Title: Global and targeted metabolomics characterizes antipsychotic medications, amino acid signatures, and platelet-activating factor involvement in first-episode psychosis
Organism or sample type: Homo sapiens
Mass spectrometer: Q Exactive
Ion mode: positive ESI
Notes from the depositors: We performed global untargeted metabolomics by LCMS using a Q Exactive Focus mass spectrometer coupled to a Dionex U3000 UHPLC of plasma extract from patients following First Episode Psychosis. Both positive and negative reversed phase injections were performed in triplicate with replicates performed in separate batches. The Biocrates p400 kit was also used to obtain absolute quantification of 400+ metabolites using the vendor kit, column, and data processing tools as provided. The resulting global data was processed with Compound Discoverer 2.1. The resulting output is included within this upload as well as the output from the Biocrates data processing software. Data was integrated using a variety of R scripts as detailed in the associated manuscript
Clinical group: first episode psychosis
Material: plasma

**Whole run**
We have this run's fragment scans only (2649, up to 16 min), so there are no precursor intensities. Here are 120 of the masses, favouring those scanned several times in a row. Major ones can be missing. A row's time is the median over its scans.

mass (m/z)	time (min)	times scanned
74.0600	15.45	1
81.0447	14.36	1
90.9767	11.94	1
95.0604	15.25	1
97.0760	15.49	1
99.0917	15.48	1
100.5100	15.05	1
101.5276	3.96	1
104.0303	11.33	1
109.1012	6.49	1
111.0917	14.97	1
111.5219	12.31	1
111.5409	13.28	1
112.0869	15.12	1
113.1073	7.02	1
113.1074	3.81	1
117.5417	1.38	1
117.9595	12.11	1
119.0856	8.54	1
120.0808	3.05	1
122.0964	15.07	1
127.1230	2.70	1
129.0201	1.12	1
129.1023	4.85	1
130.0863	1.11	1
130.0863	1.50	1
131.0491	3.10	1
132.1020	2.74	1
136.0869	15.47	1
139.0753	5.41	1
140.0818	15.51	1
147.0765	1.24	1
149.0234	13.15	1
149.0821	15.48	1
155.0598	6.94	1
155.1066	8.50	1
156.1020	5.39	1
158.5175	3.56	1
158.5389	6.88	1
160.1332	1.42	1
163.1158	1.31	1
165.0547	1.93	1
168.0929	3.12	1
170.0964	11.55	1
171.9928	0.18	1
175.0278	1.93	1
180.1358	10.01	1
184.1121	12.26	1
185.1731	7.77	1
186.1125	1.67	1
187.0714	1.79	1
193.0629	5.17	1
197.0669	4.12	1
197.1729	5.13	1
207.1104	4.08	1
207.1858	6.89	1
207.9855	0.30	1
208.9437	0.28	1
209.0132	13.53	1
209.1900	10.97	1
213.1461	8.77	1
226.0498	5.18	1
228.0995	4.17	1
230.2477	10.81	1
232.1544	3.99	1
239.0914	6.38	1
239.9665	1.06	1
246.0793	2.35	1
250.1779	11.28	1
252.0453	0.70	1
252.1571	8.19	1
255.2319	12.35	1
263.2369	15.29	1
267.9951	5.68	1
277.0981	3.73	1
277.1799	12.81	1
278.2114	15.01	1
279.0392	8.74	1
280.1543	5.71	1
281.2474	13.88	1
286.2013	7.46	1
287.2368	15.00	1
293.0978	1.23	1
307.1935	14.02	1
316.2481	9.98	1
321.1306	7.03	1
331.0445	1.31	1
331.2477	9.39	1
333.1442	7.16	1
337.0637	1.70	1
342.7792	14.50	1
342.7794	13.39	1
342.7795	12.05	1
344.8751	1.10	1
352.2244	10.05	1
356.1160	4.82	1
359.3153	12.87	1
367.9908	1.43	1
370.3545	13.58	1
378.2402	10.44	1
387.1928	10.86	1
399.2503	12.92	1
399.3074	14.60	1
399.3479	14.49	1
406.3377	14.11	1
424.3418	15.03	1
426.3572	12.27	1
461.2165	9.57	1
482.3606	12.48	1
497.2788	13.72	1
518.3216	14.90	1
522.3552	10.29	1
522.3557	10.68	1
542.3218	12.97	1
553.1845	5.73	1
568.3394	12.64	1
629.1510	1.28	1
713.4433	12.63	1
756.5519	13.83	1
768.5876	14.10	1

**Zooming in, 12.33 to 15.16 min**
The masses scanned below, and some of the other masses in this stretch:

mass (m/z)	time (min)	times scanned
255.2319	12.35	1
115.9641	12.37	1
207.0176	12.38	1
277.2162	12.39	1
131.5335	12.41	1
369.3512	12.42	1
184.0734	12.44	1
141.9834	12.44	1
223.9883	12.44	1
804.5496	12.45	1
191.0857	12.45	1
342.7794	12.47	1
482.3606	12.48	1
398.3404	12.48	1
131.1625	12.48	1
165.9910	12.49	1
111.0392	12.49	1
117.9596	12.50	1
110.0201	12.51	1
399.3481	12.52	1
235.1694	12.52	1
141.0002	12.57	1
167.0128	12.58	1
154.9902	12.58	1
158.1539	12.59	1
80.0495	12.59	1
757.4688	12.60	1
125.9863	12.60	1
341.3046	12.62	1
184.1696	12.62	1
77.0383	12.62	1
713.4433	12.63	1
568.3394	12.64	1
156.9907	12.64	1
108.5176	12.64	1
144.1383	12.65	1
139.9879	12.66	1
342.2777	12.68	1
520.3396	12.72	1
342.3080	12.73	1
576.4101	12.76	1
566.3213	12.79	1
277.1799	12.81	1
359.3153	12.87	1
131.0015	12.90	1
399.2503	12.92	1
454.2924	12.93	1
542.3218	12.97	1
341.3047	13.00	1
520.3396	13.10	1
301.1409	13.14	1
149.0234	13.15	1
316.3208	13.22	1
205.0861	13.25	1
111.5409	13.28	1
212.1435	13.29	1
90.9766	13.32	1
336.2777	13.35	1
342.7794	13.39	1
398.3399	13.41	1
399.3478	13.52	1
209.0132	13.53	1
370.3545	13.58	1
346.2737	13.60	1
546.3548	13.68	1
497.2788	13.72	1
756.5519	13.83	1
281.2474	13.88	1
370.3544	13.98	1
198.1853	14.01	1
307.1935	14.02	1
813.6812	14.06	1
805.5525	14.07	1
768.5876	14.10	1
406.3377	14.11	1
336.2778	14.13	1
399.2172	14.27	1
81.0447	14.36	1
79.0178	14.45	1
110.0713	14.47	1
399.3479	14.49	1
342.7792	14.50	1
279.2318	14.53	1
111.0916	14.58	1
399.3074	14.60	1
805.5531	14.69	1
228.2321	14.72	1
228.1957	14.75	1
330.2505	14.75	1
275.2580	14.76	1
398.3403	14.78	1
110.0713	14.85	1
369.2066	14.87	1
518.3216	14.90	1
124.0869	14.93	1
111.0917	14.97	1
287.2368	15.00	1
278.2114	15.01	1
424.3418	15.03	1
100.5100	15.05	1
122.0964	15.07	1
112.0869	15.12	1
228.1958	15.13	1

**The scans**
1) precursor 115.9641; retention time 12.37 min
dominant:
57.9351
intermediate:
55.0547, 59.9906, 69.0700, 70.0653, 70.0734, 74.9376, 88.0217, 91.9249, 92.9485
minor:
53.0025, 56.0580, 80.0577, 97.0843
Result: Reads as nickel adduct ion (NiC2H4NO+).

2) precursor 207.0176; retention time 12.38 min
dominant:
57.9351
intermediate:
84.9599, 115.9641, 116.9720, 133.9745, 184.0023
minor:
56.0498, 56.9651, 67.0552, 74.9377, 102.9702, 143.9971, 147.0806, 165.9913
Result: Likely inorganic or metal-containing ion.

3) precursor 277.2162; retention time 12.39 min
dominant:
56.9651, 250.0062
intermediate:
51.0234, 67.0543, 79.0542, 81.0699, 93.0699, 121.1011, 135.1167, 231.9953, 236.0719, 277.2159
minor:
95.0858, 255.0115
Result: The ion is C18H29O2+. Some main peaks are unassigned, so the spectrum may be mixed.

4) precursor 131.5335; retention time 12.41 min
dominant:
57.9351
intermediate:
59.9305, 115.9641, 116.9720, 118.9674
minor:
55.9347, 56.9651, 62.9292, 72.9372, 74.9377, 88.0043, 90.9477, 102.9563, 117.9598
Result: Likely inorganic or metal-containing ion.

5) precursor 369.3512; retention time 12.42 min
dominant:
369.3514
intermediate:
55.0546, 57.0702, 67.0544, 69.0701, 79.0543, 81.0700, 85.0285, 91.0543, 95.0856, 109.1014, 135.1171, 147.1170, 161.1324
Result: The ion is C27H45+. Likely class: Steroids and steroid derivatives.
Peaks: 55.0546 = C4H7+; 57.0702 = C4H9+; 67.0544 = C5H7+; 69.0701 = C5H9+; 79.0543 = C6H7+; 81.0700 = C6H9+; 91.0543 = C7H7+; 95.0856 = C7H11+; 109.1014 = C8H13+; 135.1171 = C10H15+; 147.1170 = C11H15+; 161.1324 = C12H17+; 369.3514 = precursor
Possible structures (probability): 4% Cholesterol, CC(C)CCCC(C)C1CCC2C3CC=C4CC(O)CCC4(C)C3CCC12C as [M+H-H2O]+; 4% 5-beta-cholestan-3-beta,6-beta-diol, CC(C)CCCC(C)C1CCC2C3CC(O)C4CC(O)CCC4(C)C3CCC12C as [M+H-2H2O]+; 4% 5alpha-Hydroxycholesterol, CC(C)CCCC(C)C1CCC2C3CCC4(O)CC(O)CCC4(C)C3CCC12C as [M+H-2H2O]+; 88% other

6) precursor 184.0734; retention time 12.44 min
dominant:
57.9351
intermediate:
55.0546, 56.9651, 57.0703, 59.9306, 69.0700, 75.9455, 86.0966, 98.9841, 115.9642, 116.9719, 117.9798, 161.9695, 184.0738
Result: The ion is C5H15NO4P+. This scan alone may not settle the call.

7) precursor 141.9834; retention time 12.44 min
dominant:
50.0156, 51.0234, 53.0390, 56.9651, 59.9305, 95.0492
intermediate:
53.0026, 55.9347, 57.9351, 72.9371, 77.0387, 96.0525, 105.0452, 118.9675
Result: Formula: undetermined. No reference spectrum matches.

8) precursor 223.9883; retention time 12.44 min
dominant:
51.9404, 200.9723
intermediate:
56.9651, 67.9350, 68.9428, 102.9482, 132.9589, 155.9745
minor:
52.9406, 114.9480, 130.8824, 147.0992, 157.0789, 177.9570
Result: Likely inorganic or metal-containing ion.

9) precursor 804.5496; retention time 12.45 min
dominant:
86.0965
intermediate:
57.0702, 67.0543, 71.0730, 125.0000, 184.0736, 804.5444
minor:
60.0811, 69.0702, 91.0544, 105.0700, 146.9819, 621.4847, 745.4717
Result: By mass alone: 105.0700 C8H9+, 91.0544 C7H7+, 86.0965 C5H12N+, 69.0702 C5H9+, 67.0543 C5H7+, 60.0811 C3H10N+, 57.0702 C4H9+. Formula: undetermined. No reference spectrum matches.

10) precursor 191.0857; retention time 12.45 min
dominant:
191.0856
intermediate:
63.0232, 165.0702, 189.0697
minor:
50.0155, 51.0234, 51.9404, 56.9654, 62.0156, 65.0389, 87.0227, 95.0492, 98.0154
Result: Ion formula probably C15H11+.
Peaks: 50.0155 = C4H2+•; 51.0234 = C4H3+; 63.0232 = C5H3+; 65.0389 = C5H5+; 165.0702 = C13H9+; 191.0856 = precursor

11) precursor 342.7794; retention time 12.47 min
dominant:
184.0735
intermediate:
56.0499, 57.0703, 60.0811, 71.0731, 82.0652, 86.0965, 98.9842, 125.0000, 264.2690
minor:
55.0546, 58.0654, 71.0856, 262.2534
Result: By mass alone: 86.0965 C5H12N+, 82.0652 C5H8N+, 71.0856 C5H11+, 60.0811 C3H10N+, 58.0654 C3H8N+, 57.0703 C4H9+, 56.0499 C3H6N+, 55.0546 C4H7+. Formula: undetermined. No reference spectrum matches.

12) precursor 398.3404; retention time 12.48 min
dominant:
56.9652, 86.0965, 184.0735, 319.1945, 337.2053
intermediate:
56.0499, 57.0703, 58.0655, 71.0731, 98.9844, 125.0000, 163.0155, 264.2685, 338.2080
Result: By mass alone: 86.0965 C5H12N+, 58.0655 C3H8N+, 57.0703 C4H9+, 56.0499 C3H6N+. Formula: undetermined. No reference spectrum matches.

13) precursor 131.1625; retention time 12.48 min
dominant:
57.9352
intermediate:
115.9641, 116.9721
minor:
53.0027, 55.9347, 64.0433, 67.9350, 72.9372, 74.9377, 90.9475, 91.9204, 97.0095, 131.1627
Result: Likely inorganic or metal-containing ion.

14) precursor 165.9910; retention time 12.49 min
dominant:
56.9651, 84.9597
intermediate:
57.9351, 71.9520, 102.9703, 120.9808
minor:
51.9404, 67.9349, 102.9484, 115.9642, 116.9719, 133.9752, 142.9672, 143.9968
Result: Likely inorganic or metal-containing ion.

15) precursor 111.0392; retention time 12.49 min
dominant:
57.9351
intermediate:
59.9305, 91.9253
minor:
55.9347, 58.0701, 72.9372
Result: Likely inorganic or metal-containing ion.

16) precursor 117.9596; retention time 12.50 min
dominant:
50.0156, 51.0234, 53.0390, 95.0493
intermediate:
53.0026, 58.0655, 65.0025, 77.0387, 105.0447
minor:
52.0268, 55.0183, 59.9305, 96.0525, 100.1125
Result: Formula: undetermined. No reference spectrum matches.

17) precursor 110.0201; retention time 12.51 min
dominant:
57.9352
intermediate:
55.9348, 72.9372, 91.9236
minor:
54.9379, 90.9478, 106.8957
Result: Likely inorganic or metal-containing ion.

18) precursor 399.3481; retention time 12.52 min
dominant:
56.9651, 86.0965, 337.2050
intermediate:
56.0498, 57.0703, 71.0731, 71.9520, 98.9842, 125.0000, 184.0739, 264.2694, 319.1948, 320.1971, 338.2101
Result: By mass alone: 86.0965 C5H12N+, 57.0703 C4H9+, 56.0498 C3H6N+. Formula: undetermined. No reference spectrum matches.

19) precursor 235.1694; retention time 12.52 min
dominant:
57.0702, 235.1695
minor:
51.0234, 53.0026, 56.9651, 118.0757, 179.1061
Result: Likely 3,5-Ditert-butyl-4-hydroxybenzaldehyde, CC(C)(C)c1cc(C=O)cc(C(C)(C)C)c1O (C15H22O2, [M+H]+).
Peaks: 51.0234 = C4H3+; 53.0026 = C3HO+; 57.0702 = C4H9+; 179.1061 = C11H15O2+; 235.1695 = precursor
Possible structures for C15H22O2 [M+H]+ (probability): 83% 3,5-Ditert-butyl-4-hydroxybenzaldehyde, CC(C)(C)c1cc(C=O)cc(C(C)(C)C)c1O; 6% 3,5-Di-tert-butylsalicylaldehyde, CC(C)(C)c1cc(C=O)c(O)c(C(C)(C)C)c1; 11% other

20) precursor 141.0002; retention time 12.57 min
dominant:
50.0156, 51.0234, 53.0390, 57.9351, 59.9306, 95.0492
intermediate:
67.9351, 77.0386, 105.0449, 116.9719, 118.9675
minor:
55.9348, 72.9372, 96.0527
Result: The ion is C6H5O2S+. Some main peaks are unassigned, so the spectrum may be mixed.

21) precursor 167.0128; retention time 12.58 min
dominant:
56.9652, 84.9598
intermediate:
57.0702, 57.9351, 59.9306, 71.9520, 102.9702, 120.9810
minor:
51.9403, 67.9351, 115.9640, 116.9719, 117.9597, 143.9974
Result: Likely inorganic or metal-containing ion.

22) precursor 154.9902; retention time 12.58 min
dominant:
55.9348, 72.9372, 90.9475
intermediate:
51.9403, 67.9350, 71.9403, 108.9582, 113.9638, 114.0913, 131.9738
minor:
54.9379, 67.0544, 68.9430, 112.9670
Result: Likely inorganic or metal-containing ion.

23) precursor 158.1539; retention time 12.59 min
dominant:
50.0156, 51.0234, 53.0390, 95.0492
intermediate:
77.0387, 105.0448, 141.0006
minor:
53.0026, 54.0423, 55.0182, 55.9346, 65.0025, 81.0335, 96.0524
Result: Ion formula probably C9H20NO+. The call may need more than this one scan.

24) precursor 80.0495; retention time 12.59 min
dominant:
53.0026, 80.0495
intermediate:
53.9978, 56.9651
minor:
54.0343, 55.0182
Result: Ion formula probably C5H6N+. The call may need more than this one scan. Some main peaks are unassigned, so the spectrum may be mixed.

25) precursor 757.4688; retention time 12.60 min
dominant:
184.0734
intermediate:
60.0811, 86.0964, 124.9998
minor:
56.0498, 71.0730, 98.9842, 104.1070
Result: By mass alone: 86.0964 C5H12N+, 60.0811 C3H10N+. Formula: undetermined. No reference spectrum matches.

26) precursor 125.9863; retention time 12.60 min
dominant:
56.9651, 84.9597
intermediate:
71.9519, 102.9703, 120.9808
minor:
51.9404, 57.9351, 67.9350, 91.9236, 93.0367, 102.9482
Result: Likely inorganic or metal-containing ion.

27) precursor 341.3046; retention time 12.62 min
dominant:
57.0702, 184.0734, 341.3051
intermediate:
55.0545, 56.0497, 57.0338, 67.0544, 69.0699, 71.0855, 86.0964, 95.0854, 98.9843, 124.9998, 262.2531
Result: By mass alone: 95.0854 C7H11+, 86.0964 C5H12N+, 71.0855 C5H11+, 69.0699 C5H9+, 67.0544 C5H7+, 57.0702 C4H9+, 57.0338 C3H5O+, 56.0497 C3H6N+, 55.0545 C4H7+. Formula: undetermined. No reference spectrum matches.

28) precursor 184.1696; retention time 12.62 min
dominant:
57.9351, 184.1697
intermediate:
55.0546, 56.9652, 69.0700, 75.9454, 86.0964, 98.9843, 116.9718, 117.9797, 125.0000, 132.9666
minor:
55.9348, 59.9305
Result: Ion formula probably C11H22NO+.

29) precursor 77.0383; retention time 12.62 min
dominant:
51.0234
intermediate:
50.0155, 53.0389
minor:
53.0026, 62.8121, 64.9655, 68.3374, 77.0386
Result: Ion formula probably C6H5+.
Peaks: 50.0155 = C4H2+•; 51.0234 = C4H3+; 77.0386 = precursor
Possible structures for C6H6O [M+H-H2O]+ (probability): 39% Phenol, Oc1ccccc1; 61% other

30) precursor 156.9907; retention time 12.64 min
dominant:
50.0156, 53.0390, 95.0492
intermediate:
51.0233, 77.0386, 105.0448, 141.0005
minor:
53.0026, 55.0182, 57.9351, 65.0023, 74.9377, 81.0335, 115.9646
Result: Formula: undetermined. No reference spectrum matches.

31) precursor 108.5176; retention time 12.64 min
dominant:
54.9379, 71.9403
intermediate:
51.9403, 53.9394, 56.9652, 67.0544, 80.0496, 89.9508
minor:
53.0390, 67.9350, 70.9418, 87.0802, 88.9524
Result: Likely inorganic or metal-containing ion.

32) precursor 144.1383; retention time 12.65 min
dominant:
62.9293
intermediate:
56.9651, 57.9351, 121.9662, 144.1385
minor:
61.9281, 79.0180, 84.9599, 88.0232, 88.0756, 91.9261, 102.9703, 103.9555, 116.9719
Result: The ion is C8H18NO+. This scan alone may not settle the call. Some main peaks are unassigned, so the spectrum may be mixed.

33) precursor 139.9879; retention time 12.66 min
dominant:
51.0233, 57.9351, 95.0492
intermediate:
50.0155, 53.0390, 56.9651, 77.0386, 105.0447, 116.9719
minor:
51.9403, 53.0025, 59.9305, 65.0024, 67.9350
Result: Formula: undetermined. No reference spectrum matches.

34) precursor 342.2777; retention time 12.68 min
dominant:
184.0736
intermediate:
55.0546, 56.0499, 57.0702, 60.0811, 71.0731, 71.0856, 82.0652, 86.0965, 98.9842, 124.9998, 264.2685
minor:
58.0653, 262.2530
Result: By mass alone: 86.0965 C5H12N+, 82.0652 C5H8N+, 71.0856 C5H11+, 60.0811 C3H10N+, 58.0653 C3H8N+, 57.0702 C4H9+, 56.0499 C3H6N+, 55.0546 C4H7+. Formula: undetermined. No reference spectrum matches.

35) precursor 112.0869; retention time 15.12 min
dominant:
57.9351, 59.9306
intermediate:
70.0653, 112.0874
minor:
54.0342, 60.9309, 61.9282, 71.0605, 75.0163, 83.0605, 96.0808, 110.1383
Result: Ion formula probably C5H10N3+. Some main peaks are unassigned, so the spectrum may be mixed.

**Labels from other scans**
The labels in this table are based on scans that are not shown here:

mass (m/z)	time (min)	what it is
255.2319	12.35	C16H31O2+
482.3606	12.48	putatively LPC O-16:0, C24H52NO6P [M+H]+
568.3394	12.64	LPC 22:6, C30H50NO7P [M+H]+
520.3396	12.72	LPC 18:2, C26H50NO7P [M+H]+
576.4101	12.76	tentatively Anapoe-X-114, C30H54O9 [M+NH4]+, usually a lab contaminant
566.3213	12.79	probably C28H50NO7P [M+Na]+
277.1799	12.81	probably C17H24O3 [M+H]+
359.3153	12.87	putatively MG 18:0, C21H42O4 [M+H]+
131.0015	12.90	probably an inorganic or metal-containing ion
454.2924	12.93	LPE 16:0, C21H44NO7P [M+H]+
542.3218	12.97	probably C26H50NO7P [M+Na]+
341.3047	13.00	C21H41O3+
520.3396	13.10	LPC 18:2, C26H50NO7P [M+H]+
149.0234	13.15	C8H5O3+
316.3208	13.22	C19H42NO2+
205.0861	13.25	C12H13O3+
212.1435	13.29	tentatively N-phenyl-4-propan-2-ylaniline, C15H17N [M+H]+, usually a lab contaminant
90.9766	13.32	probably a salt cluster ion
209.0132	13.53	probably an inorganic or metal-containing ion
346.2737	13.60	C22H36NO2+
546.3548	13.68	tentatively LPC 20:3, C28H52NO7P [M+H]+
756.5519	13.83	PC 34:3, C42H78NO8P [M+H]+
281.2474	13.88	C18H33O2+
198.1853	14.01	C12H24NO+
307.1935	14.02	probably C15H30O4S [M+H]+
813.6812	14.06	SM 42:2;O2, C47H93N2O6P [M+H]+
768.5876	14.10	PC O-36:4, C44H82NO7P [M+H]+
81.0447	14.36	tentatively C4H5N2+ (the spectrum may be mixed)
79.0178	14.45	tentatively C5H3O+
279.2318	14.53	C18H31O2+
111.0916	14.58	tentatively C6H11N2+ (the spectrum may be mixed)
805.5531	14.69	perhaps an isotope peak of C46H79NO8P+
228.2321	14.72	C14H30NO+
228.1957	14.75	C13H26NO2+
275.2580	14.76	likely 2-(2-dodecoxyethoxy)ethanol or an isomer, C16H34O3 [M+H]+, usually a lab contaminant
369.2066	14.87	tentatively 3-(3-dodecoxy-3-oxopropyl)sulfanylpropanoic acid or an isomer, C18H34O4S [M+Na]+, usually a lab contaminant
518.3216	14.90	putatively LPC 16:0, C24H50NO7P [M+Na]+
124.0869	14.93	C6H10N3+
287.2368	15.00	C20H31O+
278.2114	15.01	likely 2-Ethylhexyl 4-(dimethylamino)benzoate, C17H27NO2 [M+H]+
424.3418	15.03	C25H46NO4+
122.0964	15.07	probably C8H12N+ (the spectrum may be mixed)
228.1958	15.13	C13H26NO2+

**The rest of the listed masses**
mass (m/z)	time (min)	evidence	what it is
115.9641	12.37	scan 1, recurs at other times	probably a nickel adduct ion (perhaps background, or a peak's tail)
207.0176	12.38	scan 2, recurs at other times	probably an inorganic or metal-containing ion (perhaps background, or a peak's tail)
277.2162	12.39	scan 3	probably C18H29O2+ (the spectrum may be mixed)
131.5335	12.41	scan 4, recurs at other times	probably an inorganic or metal-containing ion (perhaps background, or a peak's tail)
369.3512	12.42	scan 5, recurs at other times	C27H45+ (perhaps background, or a peak's tail)
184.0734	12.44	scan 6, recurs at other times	probably C5H15NO4P+ (perhaps background, or a peak's tail)
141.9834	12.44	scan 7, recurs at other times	not assigned (perhaps background, or a peak's tail)
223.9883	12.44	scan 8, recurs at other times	probably an inorganic or metal-containing ion (perhaps background, or a peak's tail)
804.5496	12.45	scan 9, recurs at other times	not assigned (perhaps background, or a peak's tail)
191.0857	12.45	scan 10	tentatively C15H11+
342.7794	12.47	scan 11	not assigned
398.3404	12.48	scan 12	not assigned
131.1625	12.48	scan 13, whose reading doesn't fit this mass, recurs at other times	not assigned (perhaps background, or a peak's tail)
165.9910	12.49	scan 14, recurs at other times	probably an inorganic or metal-containing ion (perhaps background, or a peak's tail)
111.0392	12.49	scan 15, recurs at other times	probably an inorganic or metal-containing ion (perhaps background, or a peak's tail)
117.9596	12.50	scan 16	not assigned
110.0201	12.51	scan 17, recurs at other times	probably an inorganic or metal-containing ion (perhaps background, or a peak's tail)
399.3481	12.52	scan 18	not assigned
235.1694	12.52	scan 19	likely 3,5-Ditert-butyl-4-hydroxybenzaldehyde, C15H22O2 [M+H]+, usually a lab contaminant
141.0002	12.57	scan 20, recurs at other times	probably C6H5O2S+ (the spectrum may be mixed) (perhaps background, or a peak's tail)
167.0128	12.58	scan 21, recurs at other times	probably an inorganic or metal-containing ion (perhaps background, or a peak's tail)
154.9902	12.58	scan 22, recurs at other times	probably an inorganic or metal-containing ion (perhaps background, or a peak's tail)
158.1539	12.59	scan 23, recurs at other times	tentatively C9H20NO+ (perhaps background, or a peak's tail)
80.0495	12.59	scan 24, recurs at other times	tentatively C5H6N+ (the spectrum may be mixed) (perhaps background, or a peak's tail)
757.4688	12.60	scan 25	not assigned
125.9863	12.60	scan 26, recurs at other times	probably an inorganic or metal-containing ion (perhaps background, or a peak's tail)
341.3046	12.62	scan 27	not assigned
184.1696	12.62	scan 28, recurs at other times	tentatively C11H22NO+ (perhaps background, or a peak's tail)
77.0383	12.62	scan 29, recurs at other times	tentatively C6H5+ (perhaps background, or a peak's tail)
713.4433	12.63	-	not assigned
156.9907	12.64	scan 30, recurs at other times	not assigned (perhaps background, or a peak's tail)
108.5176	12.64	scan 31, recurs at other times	probably an inorganic or metal-containing ion (perhaps background, or a peak's tail)
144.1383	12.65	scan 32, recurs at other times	probably C8H18NO+ (the spectrum may be mixed) (perhaps background, or a peak's tail)
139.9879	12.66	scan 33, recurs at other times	not assigned (perhaps background, or a peak's tail)
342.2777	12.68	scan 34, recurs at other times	not assigned (perhaps background, or a peak's tail)
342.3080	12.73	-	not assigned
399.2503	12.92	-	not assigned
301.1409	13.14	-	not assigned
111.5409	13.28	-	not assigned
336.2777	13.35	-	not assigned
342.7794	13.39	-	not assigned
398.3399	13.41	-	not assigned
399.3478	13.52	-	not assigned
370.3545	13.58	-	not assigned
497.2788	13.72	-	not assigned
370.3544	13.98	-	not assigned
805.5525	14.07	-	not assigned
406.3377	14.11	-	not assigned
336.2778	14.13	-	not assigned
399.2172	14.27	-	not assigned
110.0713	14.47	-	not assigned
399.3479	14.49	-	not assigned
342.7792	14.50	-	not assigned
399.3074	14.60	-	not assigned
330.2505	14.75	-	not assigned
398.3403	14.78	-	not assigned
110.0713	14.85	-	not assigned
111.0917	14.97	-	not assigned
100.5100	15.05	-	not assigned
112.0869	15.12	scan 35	tentatively C5H10N3+ (the spectrum may be mixed)